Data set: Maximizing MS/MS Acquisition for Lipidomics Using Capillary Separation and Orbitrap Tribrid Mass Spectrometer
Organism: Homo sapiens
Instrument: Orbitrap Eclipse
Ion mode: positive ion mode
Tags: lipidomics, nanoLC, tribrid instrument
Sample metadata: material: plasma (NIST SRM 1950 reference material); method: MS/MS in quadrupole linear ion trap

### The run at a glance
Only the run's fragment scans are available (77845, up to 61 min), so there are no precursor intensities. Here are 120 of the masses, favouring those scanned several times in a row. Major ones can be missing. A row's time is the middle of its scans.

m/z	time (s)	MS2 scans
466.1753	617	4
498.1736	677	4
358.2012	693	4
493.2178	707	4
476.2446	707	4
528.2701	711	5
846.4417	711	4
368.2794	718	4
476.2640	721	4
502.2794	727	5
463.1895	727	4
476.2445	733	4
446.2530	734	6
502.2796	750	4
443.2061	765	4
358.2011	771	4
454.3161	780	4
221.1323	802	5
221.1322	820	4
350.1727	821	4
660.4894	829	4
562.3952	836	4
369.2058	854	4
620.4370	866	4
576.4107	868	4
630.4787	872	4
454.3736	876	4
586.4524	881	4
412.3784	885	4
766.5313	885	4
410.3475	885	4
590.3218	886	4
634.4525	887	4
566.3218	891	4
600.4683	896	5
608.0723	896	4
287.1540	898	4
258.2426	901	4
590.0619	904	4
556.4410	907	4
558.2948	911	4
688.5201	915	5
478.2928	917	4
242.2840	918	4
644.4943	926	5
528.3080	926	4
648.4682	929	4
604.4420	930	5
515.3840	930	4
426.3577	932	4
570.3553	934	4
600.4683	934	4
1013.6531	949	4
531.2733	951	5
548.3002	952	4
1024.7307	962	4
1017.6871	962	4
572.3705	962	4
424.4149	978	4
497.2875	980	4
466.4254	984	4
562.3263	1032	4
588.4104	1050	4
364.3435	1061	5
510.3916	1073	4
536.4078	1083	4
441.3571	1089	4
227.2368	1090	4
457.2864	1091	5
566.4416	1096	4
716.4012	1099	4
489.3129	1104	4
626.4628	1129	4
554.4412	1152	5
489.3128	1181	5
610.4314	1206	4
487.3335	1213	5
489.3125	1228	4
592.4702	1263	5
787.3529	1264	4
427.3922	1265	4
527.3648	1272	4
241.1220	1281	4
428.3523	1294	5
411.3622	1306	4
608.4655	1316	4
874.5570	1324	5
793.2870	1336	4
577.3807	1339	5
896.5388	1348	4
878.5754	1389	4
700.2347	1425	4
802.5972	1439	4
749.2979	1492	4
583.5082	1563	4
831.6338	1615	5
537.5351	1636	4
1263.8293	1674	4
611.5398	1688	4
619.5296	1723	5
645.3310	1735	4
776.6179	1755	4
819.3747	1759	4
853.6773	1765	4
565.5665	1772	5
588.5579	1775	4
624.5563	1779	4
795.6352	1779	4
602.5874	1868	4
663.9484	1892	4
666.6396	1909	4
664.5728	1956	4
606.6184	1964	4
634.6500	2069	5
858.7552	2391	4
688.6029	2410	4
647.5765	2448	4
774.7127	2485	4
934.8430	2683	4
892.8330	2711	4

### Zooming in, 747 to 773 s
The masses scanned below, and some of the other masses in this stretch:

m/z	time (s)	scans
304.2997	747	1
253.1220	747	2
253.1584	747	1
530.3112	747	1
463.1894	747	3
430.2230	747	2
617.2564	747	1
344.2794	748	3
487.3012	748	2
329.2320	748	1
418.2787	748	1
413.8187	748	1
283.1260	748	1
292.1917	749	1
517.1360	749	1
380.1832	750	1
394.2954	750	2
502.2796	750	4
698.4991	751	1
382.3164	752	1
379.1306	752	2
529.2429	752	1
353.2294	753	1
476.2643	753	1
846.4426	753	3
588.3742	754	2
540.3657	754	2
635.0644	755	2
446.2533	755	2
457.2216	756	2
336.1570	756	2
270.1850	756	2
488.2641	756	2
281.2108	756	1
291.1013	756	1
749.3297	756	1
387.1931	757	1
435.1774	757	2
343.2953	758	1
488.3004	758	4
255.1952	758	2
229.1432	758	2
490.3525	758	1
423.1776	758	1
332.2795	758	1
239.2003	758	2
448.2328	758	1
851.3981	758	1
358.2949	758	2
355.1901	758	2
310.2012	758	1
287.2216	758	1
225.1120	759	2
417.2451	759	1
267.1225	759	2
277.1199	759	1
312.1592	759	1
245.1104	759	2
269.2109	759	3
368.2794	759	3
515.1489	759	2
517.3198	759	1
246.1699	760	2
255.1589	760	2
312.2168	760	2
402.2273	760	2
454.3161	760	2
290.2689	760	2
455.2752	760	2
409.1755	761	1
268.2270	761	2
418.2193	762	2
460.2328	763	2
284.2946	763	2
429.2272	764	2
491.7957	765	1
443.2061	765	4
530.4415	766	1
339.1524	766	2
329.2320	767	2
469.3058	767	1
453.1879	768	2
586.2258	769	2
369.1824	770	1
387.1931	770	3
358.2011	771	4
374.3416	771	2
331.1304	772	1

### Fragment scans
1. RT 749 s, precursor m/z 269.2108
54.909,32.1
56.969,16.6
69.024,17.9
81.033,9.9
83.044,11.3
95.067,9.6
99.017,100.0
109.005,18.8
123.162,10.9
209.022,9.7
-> No annotation.

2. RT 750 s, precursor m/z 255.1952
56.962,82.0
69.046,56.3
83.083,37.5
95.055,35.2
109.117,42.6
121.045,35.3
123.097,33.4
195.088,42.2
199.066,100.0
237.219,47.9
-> No confident match or formula.

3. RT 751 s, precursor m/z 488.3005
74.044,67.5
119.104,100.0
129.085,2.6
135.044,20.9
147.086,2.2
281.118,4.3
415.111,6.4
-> Tentative composition C28H42NO6+. This scan alone may not settle the call. Much of the strong signal is not assigned to this ion.

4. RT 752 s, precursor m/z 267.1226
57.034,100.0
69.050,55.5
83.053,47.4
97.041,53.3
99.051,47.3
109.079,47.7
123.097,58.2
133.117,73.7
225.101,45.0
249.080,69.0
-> Tentative composition C14H19O5+. Much of the strong signal is not assigned to this ion.

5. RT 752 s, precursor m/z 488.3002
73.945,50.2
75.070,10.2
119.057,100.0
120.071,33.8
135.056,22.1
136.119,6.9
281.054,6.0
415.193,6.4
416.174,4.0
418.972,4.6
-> Tentative composition C28H42NO6+. This scan alone may not settle the call. Much of the strong signal is not assigned to this ion.

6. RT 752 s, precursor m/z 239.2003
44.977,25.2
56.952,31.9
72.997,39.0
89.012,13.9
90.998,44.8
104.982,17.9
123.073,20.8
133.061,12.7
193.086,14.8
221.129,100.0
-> Tentative composition C15H27O2+. Much of the strong signal is not assigned to this ion.

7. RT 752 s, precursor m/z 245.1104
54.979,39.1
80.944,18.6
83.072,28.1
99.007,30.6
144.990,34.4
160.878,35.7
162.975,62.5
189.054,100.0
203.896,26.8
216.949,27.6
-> No confident match or formula.

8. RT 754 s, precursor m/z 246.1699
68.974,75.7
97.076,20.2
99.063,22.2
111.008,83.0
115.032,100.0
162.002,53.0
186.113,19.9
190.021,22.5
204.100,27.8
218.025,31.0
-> Tentative composition C12H24NO4+. Much of the strong signal is not assigned to this ion.

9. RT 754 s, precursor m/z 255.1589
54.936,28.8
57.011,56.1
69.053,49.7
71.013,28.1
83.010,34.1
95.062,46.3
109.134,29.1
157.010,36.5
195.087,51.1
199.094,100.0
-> No annotation.

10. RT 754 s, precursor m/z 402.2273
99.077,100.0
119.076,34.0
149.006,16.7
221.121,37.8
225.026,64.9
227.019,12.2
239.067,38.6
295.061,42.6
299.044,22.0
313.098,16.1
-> Likely siloxane background ion. This scan alone may not settle the call. Estimated probability 0.93.

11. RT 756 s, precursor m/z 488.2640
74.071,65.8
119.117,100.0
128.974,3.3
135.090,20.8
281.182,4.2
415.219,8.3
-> Not annotated.

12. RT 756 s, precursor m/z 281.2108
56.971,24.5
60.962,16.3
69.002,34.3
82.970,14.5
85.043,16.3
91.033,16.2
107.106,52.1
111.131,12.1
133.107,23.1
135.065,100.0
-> Not annotated.

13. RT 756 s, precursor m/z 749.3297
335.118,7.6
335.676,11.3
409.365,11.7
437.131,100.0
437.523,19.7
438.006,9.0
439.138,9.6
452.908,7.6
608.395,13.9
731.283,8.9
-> Formula candidates: C41H53N2O7S2+, score 0.20.

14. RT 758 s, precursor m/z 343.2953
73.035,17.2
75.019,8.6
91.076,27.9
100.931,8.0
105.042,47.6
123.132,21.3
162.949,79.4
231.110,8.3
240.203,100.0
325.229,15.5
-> Tentative composition C19H39N2O3+. Much of the strong signal is not assigned to this ion.

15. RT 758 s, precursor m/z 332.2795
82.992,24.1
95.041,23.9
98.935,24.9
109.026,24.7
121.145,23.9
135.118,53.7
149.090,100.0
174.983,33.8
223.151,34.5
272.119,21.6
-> Tentative composition C18H38NO4+. Much of the strong signal is not assigned to this ion.

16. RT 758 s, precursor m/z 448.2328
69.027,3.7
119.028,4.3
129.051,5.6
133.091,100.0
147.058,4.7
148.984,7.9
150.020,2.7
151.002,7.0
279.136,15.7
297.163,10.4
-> The ion is C24H34NO7+. This scan alone may not settle the call. Much of the strong signal is not assigned to this ion.

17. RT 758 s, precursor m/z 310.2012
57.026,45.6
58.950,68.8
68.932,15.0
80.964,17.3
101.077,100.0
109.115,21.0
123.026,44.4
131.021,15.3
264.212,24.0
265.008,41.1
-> Tentative composition C17H28NO4+. Much of the strong signal is not assigned to this ion.

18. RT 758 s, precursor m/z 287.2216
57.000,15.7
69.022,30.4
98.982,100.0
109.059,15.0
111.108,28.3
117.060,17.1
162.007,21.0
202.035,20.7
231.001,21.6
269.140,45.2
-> Tentative composition C16H31O4+. Much of the strong signal is not assigned to this ion.

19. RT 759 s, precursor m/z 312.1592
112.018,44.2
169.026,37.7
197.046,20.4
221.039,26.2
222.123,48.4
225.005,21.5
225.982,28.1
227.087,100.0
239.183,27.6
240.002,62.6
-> Tentative composition C19H22NO3+.

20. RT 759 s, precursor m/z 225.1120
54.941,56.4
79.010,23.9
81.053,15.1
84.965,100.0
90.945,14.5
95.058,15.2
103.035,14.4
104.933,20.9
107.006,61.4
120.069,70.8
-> The ion is C12H17O4+. This scan alone may not settle the call. Much of the strong signal is not assigned to this ion.

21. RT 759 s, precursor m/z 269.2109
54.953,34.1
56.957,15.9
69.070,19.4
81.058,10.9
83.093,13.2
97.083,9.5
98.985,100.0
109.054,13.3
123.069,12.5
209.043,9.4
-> The ion is C16H29O3+. This scan alone may not settle the call. Much of the strong signal is not assigned to this ion.

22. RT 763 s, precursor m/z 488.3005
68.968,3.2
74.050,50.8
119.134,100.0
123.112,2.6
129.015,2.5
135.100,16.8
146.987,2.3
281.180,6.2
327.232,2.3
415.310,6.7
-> Tentative composition C28H42NO6+. This scan alone may not settle the call. Much of the strong signal is not assigned to this ion.

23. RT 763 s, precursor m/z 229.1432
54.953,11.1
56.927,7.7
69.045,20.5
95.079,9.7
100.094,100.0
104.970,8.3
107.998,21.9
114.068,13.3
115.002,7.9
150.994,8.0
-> No confident match or formula.

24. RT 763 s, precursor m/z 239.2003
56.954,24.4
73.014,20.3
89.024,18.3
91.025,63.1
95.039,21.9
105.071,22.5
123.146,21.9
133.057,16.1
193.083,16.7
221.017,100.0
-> Tentative composition C15H27O2+. This ion alone may not settle the call. Much of the strong signal is not assigned to this ion.

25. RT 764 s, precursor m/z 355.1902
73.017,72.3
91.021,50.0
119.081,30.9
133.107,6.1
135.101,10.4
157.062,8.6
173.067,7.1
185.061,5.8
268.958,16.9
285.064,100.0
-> Likely siloxane background ion. This scan alone may not settle the call. Estimated probability 0.93.

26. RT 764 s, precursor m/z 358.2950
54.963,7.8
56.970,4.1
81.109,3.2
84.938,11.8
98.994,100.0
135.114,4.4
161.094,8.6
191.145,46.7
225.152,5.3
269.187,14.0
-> Tentative composition C20H40NO4+.

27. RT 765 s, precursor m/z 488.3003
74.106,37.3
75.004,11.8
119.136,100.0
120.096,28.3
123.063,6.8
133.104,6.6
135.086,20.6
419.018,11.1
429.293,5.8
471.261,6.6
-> Tentative composition C28H42NO6+. This scan alone may not settle the call. Much of the strong signal is not assigned to this ion.

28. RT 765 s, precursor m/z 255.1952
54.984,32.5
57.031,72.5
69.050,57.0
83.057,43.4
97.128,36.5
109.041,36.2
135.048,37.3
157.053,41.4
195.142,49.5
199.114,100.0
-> No confident match or formula.

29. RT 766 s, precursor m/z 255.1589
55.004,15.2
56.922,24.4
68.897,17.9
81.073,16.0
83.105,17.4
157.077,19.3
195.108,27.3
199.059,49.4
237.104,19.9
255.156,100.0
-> Not annotated.

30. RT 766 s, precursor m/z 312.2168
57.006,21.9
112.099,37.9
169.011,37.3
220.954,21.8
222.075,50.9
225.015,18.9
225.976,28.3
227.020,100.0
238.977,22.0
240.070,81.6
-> Tentative composition C17H30NO4+. Much of the strong signal is not assigned to this ion.

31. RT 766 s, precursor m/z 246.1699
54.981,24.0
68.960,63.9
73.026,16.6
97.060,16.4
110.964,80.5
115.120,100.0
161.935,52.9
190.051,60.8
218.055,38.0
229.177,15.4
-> Tentative composition C12H24NO4+. Much of the strong signal is not assigned to this ion.

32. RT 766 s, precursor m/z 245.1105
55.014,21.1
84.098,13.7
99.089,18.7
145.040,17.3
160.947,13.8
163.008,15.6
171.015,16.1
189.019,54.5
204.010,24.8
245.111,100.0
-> No annotation.

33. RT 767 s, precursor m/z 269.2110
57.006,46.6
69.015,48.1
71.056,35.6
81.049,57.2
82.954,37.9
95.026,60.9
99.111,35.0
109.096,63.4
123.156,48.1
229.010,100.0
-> The ion is C16H29O3+. This scan alone may not settle the call. Much of the strong signal is not assigned to this ion.

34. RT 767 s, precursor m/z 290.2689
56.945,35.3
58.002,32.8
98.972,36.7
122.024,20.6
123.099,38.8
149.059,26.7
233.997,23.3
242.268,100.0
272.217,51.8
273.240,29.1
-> Tentative composition C16H36NO3+. This ion alone may not settle the call.

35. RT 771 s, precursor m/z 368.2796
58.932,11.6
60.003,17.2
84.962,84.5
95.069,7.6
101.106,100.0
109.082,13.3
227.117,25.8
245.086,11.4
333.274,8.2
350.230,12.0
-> Tentative composition C21H38NO4+. Much of the strong signal is not assigned to this ion.

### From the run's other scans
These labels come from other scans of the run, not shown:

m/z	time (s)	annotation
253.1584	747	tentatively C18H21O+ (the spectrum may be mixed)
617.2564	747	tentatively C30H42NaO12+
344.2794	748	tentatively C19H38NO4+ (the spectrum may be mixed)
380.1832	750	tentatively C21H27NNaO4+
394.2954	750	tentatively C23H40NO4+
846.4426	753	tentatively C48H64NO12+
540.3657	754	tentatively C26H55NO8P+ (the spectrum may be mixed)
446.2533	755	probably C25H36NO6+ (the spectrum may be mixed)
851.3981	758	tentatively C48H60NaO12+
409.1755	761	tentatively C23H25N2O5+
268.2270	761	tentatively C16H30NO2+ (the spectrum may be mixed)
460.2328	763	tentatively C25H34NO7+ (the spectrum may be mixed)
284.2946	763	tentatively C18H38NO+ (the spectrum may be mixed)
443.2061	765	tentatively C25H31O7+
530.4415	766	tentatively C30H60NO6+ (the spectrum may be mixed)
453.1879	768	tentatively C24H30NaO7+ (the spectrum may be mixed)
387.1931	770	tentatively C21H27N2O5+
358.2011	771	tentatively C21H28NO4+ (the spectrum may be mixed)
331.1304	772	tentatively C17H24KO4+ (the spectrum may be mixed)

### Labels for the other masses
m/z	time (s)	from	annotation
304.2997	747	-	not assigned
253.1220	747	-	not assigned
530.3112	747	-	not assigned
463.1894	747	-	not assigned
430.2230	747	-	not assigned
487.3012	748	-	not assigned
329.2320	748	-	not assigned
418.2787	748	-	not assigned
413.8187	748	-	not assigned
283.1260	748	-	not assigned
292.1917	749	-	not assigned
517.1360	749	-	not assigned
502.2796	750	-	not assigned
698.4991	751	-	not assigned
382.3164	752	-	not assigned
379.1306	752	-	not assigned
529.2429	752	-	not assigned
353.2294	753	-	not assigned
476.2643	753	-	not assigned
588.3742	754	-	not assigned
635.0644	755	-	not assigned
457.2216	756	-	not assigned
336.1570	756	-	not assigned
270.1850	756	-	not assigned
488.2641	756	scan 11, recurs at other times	not assigned (perhaps background, or a peak's tail)
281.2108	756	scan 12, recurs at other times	not assigned (perhaps background, or a peak's tail)
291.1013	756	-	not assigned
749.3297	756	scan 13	not assigned
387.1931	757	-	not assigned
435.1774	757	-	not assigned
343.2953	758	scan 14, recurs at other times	tentatively C19H39N2O3+ (the spectrum may be mixed) (perhaps background, or a peak's tail)
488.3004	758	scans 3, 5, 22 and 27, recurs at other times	tentatively C28H42NO6+ (the spectrum may be mixed) (perhaps background, or a peak's tail)
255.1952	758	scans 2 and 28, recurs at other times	not assigned (perhaps background, or a peak's tail)
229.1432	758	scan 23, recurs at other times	not assigned (perhaps background, or a peak's tail)
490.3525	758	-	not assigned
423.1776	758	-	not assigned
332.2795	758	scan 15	tentatively C18H38NO4+ (the spectrum may be mixed)
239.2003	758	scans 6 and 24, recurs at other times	tentatively C15H27O2+ (the spectrum may be mixed) (perhaps background, or a peak's tail)
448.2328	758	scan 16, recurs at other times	probably C24H34NO7+ (the spectrum may be mixed) (perhaps background, or a peak's tail)
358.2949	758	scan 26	tentatively C20H40NO4+
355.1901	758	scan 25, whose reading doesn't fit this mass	not assigned
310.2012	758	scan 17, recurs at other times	tentatively C17H28NO4+ (the spectrum may be mixed) (perhaps background, or a peak's tail)
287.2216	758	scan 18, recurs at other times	tentatively C16H31O4+ (the spectrum may be mixed) (perhaps background, or a peak's tail)
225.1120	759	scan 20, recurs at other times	probably C12H17O4+ (the spectrum may be mixed) (perhaps background, or a peak's tail)
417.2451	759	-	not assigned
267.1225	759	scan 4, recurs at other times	tentatively C14H19O5+ (the spectrum may be mixed) (perhaps background, or a peak's tail)
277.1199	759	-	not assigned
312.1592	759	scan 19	tentatively C19H22NO3+
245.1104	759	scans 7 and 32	not assigned
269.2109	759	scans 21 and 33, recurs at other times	probably C16H29O3+ (the spectrum may be mixed) (perhaps background, or a peak's tail)
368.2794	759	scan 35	tentatively C21H38NO4+ (the spectrum may be mixed)
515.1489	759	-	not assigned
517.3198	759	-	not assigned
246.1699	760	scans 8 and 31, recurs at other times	tentatively C12H24NO4+ (the spectrum may be mixed) (perhaps background, or a peak's tail)
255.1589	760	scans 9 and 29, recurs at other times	not assigned (perhaps background, or a peak's tail)
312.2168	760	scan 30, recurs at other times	tentatively C17H30NO4+ (the spectrum may be mixed) (perhaps background, or a peak's tail)
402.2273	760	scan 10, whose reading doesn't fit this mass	not assigned
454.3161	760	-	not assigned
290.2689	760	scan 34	tentatively C16H36NO3+
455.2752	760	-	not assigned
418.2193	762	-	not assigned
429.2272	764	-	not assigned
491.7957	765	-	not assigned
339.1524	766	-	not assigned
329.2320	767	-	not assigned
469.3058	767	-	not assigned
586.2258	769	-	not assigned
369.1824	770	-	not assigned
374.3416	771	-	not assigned